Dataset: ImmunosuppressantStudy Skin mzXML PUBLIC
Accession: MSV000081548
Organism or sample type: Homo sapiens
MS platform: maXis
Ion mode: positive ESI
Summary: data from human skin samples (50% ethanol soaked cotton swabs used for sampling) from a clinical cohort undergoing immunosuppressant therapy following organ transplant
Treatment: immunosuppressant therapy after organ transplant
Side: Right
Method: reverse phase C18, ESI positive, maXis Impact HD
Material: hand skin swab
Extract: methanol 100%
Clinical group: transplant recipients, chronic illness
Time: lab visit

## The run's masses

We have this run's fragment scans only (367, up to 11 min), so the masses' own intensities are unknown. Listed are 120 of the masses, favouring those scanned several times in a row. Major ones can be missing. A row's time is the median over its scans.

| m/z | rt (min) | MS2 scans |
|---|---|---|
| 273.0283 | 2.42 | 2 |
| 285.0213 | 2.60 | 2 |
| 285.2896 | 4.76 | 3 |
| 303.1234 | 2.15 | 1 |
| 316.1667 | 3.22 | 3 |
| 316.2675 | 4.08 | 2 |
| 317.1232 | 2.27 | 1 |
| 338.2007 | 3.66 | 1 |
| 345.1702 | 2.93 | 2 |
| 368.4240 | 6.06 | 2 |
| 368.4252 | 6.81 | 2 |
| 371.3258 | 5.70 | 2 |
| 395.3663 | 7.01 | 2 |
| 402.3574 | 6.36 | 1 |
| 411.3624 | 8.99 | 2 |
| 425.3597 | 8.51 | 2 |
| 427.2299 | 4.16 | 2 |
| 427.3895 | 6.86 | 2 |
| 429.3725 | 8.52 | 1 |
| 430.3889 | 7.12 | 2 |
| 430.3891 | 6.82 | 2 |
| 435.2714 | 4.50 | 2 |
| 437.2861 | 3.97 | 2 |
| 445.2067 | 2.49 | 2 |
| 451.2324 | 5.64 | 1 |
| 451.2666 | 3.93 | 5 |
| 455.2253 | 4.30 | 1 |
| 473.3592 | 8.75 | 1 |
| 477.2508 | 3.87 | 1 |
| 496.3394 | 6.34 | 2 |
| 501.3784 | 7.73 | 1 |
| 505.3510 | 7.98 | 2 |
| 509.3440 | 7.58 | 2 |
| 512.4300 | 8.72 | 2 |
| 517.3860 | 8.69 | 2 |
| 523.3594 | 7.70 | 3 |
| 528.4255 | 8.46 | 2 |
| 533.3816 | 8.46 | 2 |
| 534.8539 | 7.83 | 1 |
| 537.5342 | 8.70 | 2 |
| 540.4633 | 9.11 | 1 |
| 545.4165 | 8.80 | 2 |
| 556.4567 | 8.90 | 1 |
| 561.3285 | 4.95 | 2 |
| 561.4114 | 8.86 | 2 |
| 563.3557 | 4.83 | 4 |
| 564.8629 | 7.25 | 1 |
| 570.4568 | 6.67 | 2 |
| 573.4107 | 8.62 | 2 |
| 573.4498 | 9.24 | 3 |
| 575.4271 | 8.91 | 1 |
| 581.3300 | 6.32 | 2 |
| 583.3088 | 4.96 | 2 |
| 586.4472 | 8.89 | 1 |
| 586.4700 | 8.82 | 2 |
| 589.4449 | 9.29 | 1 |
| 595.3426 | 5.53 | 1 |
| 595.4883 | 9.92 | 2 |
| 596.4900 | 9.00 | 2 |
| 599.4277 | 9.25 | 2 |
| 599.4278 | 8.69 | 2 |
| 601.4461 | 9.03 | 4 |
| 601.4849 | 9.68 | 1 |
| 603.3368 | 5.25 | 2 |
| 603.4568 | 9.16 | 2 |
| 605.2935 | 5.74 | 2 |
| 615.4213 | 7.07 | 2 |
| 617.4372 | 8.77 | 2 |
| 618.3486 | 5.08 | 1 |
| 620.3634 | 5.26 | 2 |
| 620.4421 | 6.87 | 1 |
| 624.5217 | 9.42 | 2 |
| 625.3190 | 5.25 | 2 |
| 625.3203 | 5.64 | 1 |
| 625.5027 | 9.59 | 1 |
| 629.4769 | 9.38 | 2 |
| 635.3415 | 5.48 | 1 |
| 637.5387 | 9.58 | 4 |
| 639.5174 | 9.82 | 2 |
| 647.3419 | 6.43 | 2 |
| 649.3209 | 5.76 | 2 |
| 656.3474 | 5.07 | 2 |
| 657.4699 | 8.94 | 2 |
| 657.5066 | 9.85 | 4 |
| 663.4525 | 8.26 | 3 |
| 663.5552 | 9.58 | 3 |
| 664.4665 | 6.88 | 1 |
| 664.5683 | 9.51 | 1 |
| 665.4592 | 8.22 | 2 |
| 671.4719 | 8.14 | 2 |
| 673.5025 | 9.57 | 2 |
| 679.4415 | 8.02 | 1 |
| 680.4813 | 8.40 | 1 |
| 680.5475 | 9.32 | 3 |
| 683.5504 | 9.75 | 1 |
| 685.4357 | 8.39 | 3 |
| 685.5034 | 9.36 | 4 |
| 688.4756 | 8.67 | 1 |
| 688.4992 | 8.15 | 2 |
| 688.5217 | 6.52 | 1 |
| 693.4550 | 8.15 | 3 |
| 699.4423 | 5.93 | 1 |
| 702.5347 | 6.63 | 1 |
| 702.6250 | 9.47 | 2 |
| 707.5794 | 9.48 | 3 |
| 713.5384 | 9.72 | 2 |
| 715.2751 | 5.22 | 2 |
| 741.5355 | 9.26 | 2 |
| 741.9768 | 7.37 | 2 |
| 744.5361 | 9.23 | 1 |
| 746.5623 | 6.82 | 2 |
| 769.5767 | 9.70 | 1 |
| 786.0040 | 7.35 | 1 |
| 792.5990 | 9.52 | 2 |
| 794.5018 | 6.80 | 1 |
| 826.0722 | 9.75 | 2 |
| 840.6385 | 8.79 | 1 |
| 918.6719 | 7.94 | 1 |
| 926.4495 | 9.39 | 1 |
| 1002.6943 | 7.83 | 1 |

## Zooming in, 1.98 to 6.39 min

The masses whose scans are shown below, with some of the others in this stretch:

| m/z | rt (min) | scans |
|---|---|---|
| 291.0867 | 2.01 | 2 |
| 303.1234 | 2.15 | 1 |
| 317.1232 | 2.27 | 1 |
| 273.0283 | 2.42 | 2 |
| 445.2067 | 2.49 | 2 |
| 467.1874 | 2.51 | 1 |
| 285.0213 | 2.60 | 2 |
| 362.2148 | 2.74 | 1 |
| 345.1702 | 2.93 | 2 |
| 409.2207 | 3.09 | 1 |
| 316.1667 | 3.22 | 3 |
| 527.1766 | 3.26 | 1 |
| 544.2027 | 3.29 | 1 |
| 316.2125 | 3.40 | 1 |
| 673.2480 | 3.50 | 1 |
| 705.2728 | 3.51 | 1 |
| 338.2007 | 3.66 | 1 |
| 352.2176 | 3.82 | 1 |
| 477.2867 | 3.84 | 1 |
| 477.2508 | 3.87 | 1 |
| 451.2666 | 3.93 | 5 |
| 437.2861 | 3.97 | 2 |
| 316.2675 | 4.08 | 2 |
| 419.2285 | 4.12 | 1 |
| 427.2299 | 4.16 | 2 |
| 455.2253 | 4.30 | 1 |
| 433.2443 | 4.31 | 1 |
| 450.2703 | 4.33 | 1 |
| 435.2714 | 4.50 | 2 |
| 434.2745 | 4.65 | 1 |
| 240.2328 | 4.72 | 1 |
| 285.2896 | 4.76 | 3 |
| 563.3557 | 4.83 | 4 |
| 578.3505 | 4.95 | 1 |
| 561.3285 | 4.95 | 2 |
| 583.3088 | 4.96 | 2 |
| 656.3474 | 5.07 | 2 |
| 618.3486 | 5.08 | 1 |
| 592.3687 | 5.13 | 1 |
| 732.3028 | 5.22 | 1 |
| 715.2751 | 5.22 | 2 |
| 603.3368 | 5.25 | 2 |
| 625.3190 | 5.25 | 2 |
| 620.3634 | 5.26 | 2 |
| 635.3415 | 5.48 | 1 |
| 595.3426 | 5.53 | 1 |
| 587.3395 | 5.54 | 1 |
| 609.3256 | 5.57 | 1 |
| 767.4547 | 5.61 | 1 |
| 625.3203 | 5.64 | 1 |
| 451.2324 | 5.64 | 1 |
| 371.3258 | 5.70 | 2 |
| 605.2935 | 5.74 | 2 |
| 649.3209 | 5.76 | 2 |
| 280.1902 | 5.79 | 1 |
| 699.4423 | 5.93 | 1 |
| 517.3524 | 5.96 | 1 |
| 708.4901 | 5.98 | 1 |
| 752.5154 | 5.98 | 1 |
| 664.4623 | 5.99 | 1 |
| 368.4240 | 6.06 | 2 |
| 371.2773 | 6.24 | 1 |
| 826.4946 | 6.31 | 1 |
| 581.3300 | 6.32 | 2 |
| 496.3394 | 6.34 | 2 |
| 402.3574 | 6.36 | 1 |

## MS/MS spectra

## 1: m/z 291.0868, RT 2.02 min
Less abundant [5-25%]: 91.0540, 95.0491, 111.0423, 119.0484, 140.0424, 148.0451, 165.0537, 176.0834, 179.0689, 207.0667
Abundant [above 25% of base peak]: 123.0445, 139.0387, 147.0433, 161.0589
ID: Formula C15H14O6, ion [M+H]+. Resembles epicatechin (Oc1cc(C2Oc3cc(O)cc(O)c3CC2O)ccc1O) but not peak for peak; possibly an isomer. Alternative with the same formula: 3`,4,4`,5,7-Pentahydroxyflavan (Oc1cc(O)c2c(c1)OC(c1ccc(O)c(O)c1)CC2O). Compound class: Flavonoids.
Peak formulas, by exact mass:
  119.0484 C8H7O+
  123.0445 C7H7O2+
  139.0387 C7H7O3+
  147.0433 C9H7O2+
  161.0589 C10H9O2+
  165.0537 C9H9O3+

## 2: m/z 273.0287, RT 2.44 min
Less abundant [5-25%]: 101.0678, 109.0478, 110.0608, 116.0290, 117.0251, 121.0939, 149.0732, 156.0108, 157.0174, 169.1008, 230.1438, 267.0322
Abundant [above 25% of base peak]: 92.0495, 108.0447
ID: Tentative formulas, best first: C8H9N4O5S+ 0.53. The first would be C8H8N4O5S as [M+H]+. Under C8H9N4O5S+: peaks explained: 156.0108 C6H6NO2S+, 110.0608 C6H8NO+, 108.0447 C6H6NO+, 92.0495 C6H6N+.

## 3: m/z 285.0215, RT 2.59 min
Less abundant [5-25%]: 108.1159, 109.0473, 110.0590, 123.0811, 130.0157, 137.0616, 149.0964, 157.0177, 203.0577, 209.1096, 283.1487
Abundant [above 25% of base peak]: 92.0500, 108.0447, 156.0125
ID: [M+H]+ of C10H9ClN4O2S, probably Sulfachloropyridazine, Nc1ccc(S(=O)(=O)Nc2ccc(Cl)nn2)cc1. Likely class: Benzene and substituted derivatives.
Chance of each structure for C10H9ClN4O2S [M+H]+:
  Sulfachloropyridazine, Nc1ccc(S(=O)(=O)Nc2ccc(Cl)nn2)cc1: 0.84
  Sulfaclozine, Nc1ccc(S(=O)(=O)Nc2cncc(Cl)n2)cc1: 0.05
  other: 0.11
Peak formulas, by exact mass:
  92.0500 C6H6N+ (*c1ccc(N)cc1)
  108.0447 C6H6NO+
  110.0590 C4H6N4+•
  130.0157 C4H5ClN3+ (*Nc1ccc(Cl)nn1)
  203.0577 C9H7N4O2+ (CH3ClS lost)

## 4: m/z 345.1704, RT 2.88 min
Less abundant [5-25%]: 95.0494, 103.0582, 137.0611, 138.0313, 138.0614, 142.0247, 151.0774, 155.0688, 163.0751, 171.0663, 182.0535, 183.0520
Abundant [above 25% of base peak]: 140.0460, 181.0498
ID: C20H25O5+; most likely C20H24O5 as [M+H]+. No structure assigned.
Chance of each structure for C20H24O5 [M+H]+:
  3,4-Divanillyltetrahydrofuran, COc1cc(CC2COCC2Cc2ccc(O)c(OC)c2)ccc1O: 0.14
  oleiferin-f, COc1cc(CC(C)C(C)C(O)c2ccc3c(c2)OCO3)ccc1O: 0.03
  other: 0.83
Peak formulas, by exact mass:
  95.0494 C6H7O+
  140.0460 C7H8O3+•
  163.0751 C10H11O2+
  171.0663 C8H11O4+
  181.0498 C9H9O4+

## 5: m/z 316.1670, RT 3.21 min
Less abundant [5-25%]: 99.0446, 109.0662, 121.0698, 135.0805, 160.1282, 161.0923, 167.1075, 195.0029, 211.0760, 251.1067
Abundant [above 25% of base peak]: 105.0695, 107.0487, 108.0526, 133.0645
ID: Low-mass fragments fit 105.0695 C8H9+, 99.0446 C5H7O2+.

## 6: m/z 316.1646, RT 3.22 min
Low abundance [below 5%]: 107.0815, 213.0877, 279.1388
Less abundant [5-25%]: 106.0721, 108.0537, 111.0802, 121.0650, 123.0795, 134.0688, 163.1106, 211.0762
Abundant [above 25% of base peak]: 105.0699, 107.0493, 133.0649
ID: Low-mass fragments fit 105.0699 C8H9+. Tentative formulas, best first: C17H22N3O3+ 0.21.

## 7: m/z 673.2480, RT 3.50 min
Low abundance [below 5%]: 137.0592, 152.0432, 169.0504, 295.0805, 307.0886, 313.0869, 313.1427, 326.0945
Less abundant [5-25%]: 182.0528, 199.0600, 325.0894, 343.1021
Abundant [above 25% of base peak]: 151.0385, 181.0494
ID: Ion formula C34H41O14+; adduct and structure open.
Peak formulas, by exact mass:
  151.0385 C8H7O3+
  181.0494 C9H9O4+
  199.0600 C9H11O5+
  343.1021 C15H19O9+

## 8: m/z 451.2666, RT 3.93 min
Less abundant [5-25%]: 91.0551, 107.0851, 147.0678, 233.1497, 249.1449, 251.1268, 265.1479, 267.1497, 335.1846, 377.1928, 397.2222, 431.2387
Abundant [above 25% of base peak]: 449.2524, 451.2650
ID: Low-mass fragments fit 107.0851 C8H11+, 91.0551 C7H7+.

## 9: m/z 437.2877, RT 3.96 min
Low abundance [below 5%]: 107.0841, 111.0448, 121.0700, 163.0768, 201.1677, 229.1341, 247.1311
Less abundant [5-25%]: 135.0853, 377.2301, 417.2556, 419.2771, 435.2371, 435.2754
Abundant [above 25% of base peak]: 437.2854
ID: Precursor loses H2O to 419.2771. Low-mass fragments fit 111.0448 C6H7O2+.

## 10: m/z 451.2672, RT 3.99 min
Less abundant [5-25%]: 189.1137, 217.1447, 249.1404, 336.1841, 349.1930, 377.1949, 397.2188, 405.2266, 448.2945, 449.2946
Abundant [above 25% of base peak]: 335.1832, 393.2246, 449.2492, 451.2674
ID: Precursor loses C2H6O to 405.2266.

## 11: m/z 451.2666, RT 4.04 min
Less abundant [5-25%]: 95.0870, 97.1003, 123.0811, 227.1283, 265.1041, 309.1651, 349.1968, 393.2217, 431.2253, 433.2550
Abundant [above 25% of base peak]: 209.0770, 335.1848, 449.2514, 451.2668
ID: Precursor loses H2O to 433.2550. Low-mass fragments fit 123.0811 C8H11O+, 97.1003 C7H13+.

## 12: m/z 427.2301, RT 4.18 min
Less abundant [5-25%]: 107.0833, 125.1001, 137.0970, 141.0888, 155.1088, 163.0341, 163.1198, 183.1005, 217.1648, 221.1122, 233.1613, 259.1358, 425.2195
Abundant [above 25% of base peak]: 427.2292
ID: Ion formula C20H36NaO8+; adduct and structure open. Another ion of the same compound would help confirm this.

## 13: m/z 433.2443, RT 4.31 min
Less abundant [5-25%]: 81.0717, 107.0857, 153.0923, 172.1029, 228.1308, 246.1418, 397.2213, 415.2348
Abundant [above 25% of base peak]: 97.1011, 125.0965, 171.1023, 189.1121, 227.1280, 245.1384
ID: Best ion formula, uncertain: C21H37O9+.
Peak formulas, by exact mass:
  97.1011 C7H13+
  107.0857 C8H11+
  125.0965 C8H13O+
  171.1023 C9H15O3+
  189.1121 C9H17O4+
  227.1280 C12H19O4+
  245.1384 C12H21O5+
  397.2213 C21H33O7+ (2 H2O lost)
  415.2348 C21H35O8+ (H2O lost)

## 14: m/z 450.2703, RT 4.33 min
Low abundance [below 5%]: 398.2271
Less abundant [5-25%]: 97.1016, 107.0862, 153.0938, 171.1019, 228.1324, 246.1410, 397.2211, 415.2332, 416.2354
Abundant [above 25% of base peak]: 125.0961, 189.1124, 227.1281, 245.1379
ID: Best ion formula, uncertain: C21H40NO9+.
Peak formulas, by exact mass:
  97.1016 C7H13+
  107.0862 C8H11+
  125.0961 C8H13O+
  171.1019 C9H15O3+
  189.1124 C9H17O4+
  227.1281 C12H19O4+
  245.1379 C12H21O5+
  397.2211 C21H33O7+ (2 H2O + NH3 lost)
  415.2332 C21H35O8+ (H2O + NH3 lost)

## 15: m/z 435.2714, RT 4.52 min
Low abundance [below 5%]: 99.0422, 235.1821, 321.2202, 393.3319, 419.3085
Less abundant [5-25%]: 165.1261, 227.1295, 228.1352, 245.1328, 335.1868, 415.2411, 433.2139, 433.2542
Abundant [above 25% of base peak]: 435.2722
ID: Unknown.

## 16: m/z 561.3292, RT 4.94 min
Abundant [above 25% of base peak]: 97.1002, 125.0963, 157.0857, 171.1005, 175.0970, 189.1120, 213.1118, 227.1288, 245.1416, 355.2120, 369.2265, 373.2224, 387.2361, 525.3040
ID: Best ion formula, uncertain: C28H49O11+.
Peak formulas, by exact mass:
  125.0963 C8H13O+
  157.0857 C8H13O3+
  175.0970 C8H15O4+
  189.1120 C9H17O4+
  213.1118 C11H17O4+
  227.1288 C12H19O4+
  355.2120 C19H31O6+
  369.2265 C20H33O6+
  373.2224 C19H33O7+
  387.2361 C20H35O7+
  525.3040 C28H45O9+ (2 H2O lost)

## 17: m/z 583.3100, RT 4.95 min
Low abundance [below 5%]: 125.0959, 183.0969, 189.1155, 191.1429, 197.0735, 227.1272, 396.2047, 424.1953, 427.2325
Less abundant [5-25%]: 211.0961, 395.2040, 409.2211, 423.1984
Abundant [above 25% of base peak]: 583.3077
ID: Best ion formula, uncertain: C28H48NaO11+.
Peak formulas, by exact mass:
  125.0959 C8H13O+
  191.1429 C13H19O+
  211.0961 C11H15O4+
  227.1272 C12H19O4+
  423.1984 C20H32NaO8+
  583.3077 precursor

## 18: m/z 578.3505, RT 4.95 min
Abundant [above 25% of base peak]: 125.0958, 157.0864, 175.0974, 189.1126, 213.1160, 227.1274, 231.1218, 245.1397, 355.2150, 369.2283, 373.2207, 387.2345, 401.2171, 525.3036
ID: Ion formula C28H52NO11+; adduct and structure open. Likely class: Glycerolipids.
Peak formulas, by exact mass:
  125.0958 C8H13O+
  157.0864 C8H13O3+
  175.0974 C8H15O4+
  189.1126 C9H17O4+
  213.1160 C14H15NO+•
  227.1274 C12H19O4+
  231.1218 C11H19O5+
  245.1397 C12H21O5+
  369.2283 C20H33O6+
  373.2207 C19H33O7+
  401.2171 C20H33O8+
  525.3036 C28H45O9+ (2 H2O + NH3 lost)

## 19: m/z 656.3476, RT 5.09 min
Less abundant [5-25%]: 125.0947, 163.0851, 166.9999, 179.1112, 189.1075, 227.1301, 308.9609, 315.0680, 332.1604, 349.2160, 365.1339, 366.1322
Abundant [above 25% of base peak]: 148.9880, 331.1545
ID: Unknown.

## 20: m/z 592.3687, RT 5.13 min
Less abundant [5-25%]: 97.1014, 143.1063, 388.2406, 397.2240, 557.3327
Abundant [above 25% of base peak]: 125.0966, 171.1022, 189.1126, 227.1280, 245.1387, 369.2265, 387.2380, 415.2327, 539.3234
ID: C29H54NO11+; most likely C29H50O11 as [M+NH4]+. No structure assigned.
Peak formulas, by exact mass:
  97.1014 C7H13+
  125.0966 C8H13O+
  143.1063 C8H15O2+
  171.1022 C9H15O3+
  189.1126 C9H17O4+
  227.1280 C12H19O4+
  245.1387 C12H21O5+
  369.2265 C20H33O6+
  387.2380 C20H35O7+
  415.2327 C21H35O8+
  539.3234 C29H47O9+ (2 H2O + NH3 lost)
  557.3327 C29H49O10+ (H2O + NH3 lost)

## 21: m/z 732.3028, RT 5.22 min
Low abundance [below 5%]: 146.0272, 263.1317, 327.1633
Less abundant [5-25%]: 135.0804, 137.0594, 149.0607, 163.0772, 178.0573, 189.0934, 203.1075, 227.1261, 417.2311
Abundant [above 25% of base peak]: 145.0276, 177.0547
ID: [M+NH4]+ of C40H42O12; best candidate, uncertain: COc1cc(C=CC(=O)OCC(Cc2ccc(O)c(OC)c2)C(COC(=O)C=Cc2ccc(O)c(OC)c2)Cc2ccc(O)c(OC)c2)ccc1O. Likely class: Dibenzylbutane lignans.
Chance of each structure for C40H42O12 [M+NH4]+:
  COc1cc(C=CC(=O)OCC(Cc2ccc(O)c(OC)c2)C(COC(=O)C=Cc2ccc(O)c(OC)c2)Cc2ccc(O)c(OC)c2)ccc1O: 0.58
  COc1ccc(C=CC(=O)OCC(Cc2ccc(O)c(OC)c2)C(COC(=O)C=Cc2ccc(O)c(OC)c2)Cc2ccc(O)c(OC)c2)cc1O: 0.07
  other: 0.35
Peak formulas, by exact mass:
  135.0804 C9H11O+
  137.0594 C8H9O2+
  145.0276 C9H5O2+
  149.0607 C9H9O2+
  177.0547 C10H9O3+
  203.1075 C13H15O2+
  327.1633 C13H27O9+

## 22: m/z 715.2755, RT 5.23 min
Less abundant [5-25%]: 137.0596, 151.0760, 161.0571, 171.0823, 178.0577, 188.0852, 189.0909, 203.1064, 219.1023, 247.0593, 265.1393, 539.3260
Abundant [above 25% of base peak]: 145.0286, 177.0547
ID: Elutes with scan 21, and together they fit one molecule, C40H42O12, as [M+NH4]+ there and [M+H]+ here. So this ion is probably C40H43O12+.
Peak formulas, by exact mass:
  137.0596 C8H9O2+
  145.0286 C9H5O2+
  151.0760 C9H11O2+
  177.0547 C10H9O3+
  189.0909 C12H13O2+
  203.1064 C13H15O2+
  219.1023 C13H15O3+
  247.0593 C13H11O5+

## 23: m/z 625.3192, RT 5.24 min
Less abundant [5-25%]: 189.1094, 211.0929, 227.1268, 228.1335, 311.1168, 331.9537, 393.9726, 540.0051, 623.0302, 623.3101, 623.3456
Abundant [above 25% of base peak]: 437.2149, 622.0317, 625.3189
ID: Ion formula C30H50NaO12+; adduct and structure open.

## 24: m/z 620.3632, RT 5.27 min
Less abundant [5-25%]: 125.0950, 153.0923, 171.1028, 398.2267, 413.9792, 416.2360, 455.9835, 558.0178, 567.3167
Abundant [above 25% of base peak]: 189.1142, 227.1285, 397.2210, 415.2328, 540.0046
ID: Ion formula C30H54NO12+; adduct and structure open.
Peak formulas, by exact mass:
  171.1028 C9H15O3+
  189.1142 C12H15NO+•
  227.1285 C12H19O4+
  397.2210 C21H33O7+
  415.2328 C21H35O8+
  567.3167 C30H47O10+ (2 H2O + NH3 lost)

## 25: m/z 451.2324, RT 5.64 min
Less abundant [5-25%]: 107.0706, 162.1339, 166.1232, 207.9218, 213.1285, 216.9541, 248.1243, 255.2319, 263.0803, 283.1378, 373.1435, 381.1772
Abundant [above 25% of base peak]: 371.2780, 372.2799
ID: Low-mass fragments fit 166.1232 C10H16NO+, 107.0706 C4H11O3+.

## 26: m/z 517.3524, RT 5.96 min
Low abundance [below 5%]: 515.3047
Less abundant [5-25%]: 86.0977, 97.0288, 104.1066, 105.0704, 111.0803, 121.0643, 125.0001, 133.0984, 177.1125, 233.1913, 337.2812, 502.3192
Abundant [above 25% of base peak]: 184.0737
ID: Low-mass fragments fit 105.0704 C8H9+, 104.1066 C5H14NO+, 97.0288 C5H5O2+.

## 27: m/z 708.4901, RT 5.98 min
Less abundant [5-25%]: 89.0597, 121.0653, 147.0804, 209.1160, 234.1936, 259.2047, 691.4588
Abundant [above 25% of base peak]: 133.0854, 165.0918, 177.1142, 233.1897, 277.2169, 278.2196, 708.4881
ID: Ion formula C36H70NO12+; adduct and structure open.
Peak formulas, by exact mass:
  89.0597 C4H9O2+
  121.0653 C8H9O+
  133.0854 C6H13O3+
  147.0804 C10H11O+
  165.0918 C10H13O2+
  177.1142 C11H15NO+•
  209.1160 C12H17O3+
  233.1897 C16H25O+
  259.2047 C18H27O+
  277.2169 C18H29O2+
  691.4588 C36H67O12+ (NH3 lost)
  708.4881 precursor

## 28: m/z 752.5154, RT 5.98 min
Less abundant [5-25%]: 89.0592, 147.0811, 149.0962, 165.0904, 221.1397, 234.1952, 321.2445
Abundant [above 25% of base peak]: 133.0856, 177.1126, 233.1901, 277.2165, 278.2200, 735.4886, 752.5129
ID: C38H74NO13+; most likely C38H70O13 as [M+NH4]+. No structure assigned.
Chance of each structure for C38H70O13 [M+NH4]+:
  CC(C)(C)CC(C)(C)c1ccc(OCCOCCOCCOCCOCCOCCOCCOCCOCCOCCOCCOCCO)cc1: 0.48
  CCCCCCCCc1ccc(OCCOCCOCCOCCOCCOCCOCCOCCOCCOCCOCCOCCO)cc1: 0.12
  other: 0.40
Peak formulas, by exact mass:
  89.0592 C4H9O2+
  133.0856 C6H13O3+
  147.0811 C10H11O+
  149.0962 C10H13O+
  165.0904 C10H13O2+
  177.1126 C8H17O4+
  221.1397 C10H21O5+
  233.1901 C16H25O+
  277.2165 C18H29O2+
  735.4886 C38H71O13+ (NH3 lost)
  752.5129 precursor

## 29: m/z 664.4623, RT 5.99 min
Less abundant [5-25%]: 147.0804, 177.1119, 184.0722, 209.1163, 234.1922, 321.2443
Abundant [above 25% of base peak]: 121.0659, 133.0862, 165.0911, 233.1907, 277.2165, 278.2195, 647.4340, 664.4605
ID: C34H66NO11+; most likely C34H62O11 as [M+NH4]+. No structure assigned.
Chance of each structure for C34H62O11 [M+NH4]+:
  Oxtoxynol-10, CC(C)(C)CC(C)(C)c1ccc(OCCOCCOCCOCCOCCOCCOCCOCCOCCOCCO)cc1: 0.47
  CCCCCCCCc1ccc(OCCOCCOCCOCCOCCOCCOCCOCCOCCOCCO)cc1: 0.09
  CCCCCC(C)(C)c1ccc(OCCOCCOCCOCCOCCOCCOCCOCCOCCOCCO)cc1: 0.03
  other: 0.41
Peak formulas, by exact mass:
  121.0659 C8H9O+
  133.0862 C6H13O3+
  147.0804 C10H11O+
  165.0911 C10H13O2+
  177.1119 C8H17O4+
  209.1163 C12H17O3+
  233.1907 C16H25O+
  277.2165 C18H29O2+
  321.2443 C20H33O3+
  647.4340 C34H63O11+ (NH3 lost)
  664.4605 precursor

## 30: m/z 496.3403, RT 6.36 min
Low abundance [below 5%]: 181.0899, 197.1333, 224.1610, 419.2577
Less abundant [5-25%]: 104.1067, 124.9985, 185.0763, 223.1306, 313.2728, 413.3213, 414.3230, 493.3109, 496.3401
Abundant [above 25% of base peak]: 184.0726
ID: Fragments are those of a lysophosphatidylcholine. Mass fits LPC 16:0, C24H50NO7P, as [M+H]+.
Peak formulas, by exact mass:
  104.1067 C5H14NO+
  184.0726 C5H15NO4P+
  197.1333 C15H17+
  313.2728 C19H37O3+
  419.2577 C21H40O6P+
  496.3401 precursor

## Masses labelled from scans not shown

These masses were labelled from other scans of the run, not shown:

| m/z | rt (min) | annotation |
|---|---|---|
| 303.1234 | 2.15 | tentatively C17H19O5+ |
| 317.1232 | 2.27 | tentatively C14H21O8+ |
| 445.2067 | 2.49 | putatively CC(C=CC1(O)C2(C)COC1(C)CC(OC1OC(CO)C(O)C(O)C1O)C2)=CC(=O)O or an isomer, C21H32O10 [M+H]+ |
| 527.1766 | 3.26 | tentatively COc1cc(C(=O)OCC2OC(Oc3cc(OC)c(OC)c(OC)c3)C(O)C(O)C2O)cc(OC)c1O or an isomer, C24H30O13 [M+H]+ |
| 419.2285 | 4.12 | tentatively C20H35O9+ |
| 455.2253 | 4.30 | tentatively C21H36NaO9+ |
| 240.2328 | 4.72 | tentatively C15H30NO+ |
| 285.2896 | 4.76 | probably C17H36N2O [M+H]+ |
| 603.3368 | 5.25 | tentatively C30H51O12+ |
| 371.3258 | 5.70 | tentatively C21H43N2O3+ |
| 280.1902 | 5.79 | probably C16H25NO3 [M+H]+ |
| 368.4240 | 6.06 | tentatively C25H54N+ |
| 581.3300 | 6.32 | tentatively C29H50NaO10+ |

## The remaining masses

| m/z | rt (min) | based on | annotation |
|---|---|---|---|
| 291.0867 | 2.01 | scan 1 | tentatively epicatechin or an isomer, C15H14O6 [M+H]+ |
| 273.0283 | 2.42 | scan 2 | not assigned |
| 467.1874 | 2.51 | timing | probably [M+Na]+ of the molecule that gives 445.2067 (C21H32O10) |
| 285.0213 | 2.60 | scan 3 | likely Sulfachloropyridazine, C10H9ClN4O2S [M+H]+, often an added standard |
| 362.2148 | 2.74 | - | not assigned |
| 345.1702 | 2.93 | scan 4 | probably C20H24O5 [M+H]+ |
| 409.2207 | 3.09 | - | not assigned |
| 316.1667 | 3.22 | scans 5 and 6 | not assigned |
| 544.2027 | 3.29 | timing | probably [M+NH4]+ of the molecule that gives 527.1766 (C24H30O13) |
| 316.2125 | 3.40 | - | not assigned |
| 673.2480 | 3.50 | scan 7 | C34H41O14+ |
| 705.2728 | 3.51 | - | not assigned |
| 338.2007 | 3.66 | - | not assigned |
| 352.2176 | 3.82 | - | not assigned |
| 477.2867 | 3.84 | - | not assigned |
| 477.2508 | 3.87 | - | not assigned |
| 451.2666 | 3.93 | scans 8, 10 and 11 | not assigned |
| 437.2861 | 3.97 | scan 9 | not assigned |
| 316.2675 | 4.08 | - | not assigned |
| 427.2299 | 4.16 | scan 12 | probably C20H36NaO8+ |
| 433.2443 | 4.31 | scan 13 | tentatively C21H37O9+ |
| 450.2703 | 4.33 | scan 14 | tentatively C21H40NO9+ |
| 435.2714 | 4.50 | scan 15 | not assigned |
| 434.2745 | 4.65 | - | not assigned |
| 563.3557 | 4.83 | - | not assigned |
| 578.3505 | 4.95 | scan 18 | C28H52NO11+ |
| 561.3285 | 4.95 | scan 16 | tentatively C28H49O11+ |
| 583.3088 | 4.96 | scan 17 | tentatively C28H48NaO11+ |
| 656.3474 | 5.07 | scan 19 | not assigned |
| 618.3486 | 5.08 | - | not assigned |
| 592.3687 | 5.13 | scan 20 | probably C29H50O11 [M+NH4]+ |
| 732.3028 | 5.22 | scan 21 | tentatively COc1cc(C=CC(=O)OCC(Cc2ccc(O)c(OC)c2)C(COC(=O)C=Cc2ccc(O)c(OC)c2)Cc2ccc(O)c(OC)c2)ccc1O, C40H42O12 [M+NH4]+ |
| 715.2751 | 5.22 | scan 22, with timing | probably [M+H]+ of the molecule that gives 732.3028 (C40H42O12) |
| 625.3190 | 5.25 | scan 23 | probably C30H50NaO12+ |
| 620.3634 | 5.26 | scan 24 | C30H54NO12+ |
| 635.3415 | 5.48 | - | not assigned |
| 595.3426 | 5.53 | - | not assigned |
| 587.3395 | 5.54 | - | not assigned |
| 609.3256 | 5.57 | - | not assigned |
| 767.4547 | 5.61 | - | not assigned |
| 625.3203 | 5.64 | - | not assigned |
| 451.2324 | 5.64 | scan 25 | not assigned |
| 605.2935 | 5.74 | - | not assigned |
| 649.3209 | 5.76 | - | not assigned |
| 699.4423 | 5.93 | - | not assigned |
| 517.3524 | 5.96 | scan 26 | not assigned |
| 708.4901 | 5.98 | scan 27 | C36H70NO12+ |
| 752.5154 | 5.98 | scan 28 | probably C38H70O13 [M+NH4]+ |
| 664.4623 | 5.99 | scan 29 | probably C34H62O11 [M+NH4]+ |
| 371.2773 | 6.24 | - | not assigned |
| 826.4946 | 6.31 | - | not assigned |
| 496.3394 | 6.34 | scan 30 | LPC 16:0, C24H50NO7P [M+H]+ |
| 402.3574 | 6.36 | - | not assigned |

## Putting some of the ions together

- At 2.49 min, 2 masses probably come from one molecule, putatively CC(C=CC1(O)C2(C)COC1(C)CC(OC1OC(CO)C(O)C(O)C1O)C2)=CC(=O)O or an isomer (C21H32O10): 445.2067 [M+H]+ and 467.1874 [M+Na]+.
- At 3.26 min, 2 masses probably come from one molecule, tentatively COc1cc(C(=O)OCC2OC(Oc3cc(OC)c(OC)c(OC)c3)C(O)C(O)C2O)cc(OC)c1O or an isomer (C24H30O13): 527.1766 [M+H]+ and 544.2027 [M+NH4]+.
- At 5.22 min, 2 masses probably come from one molecule, tentatively COc1cc(C=CC(=O)OCC(Cc2ccc(O)c(OC)c2)C(COC(=O)C=Cc2ccc(O)c(OC)c2)Cc2ccc(O)c(OC)c2)ccc1O (C40H42O12): 732.3028 [M+NH4]+ and 715.2751 [M+H]+.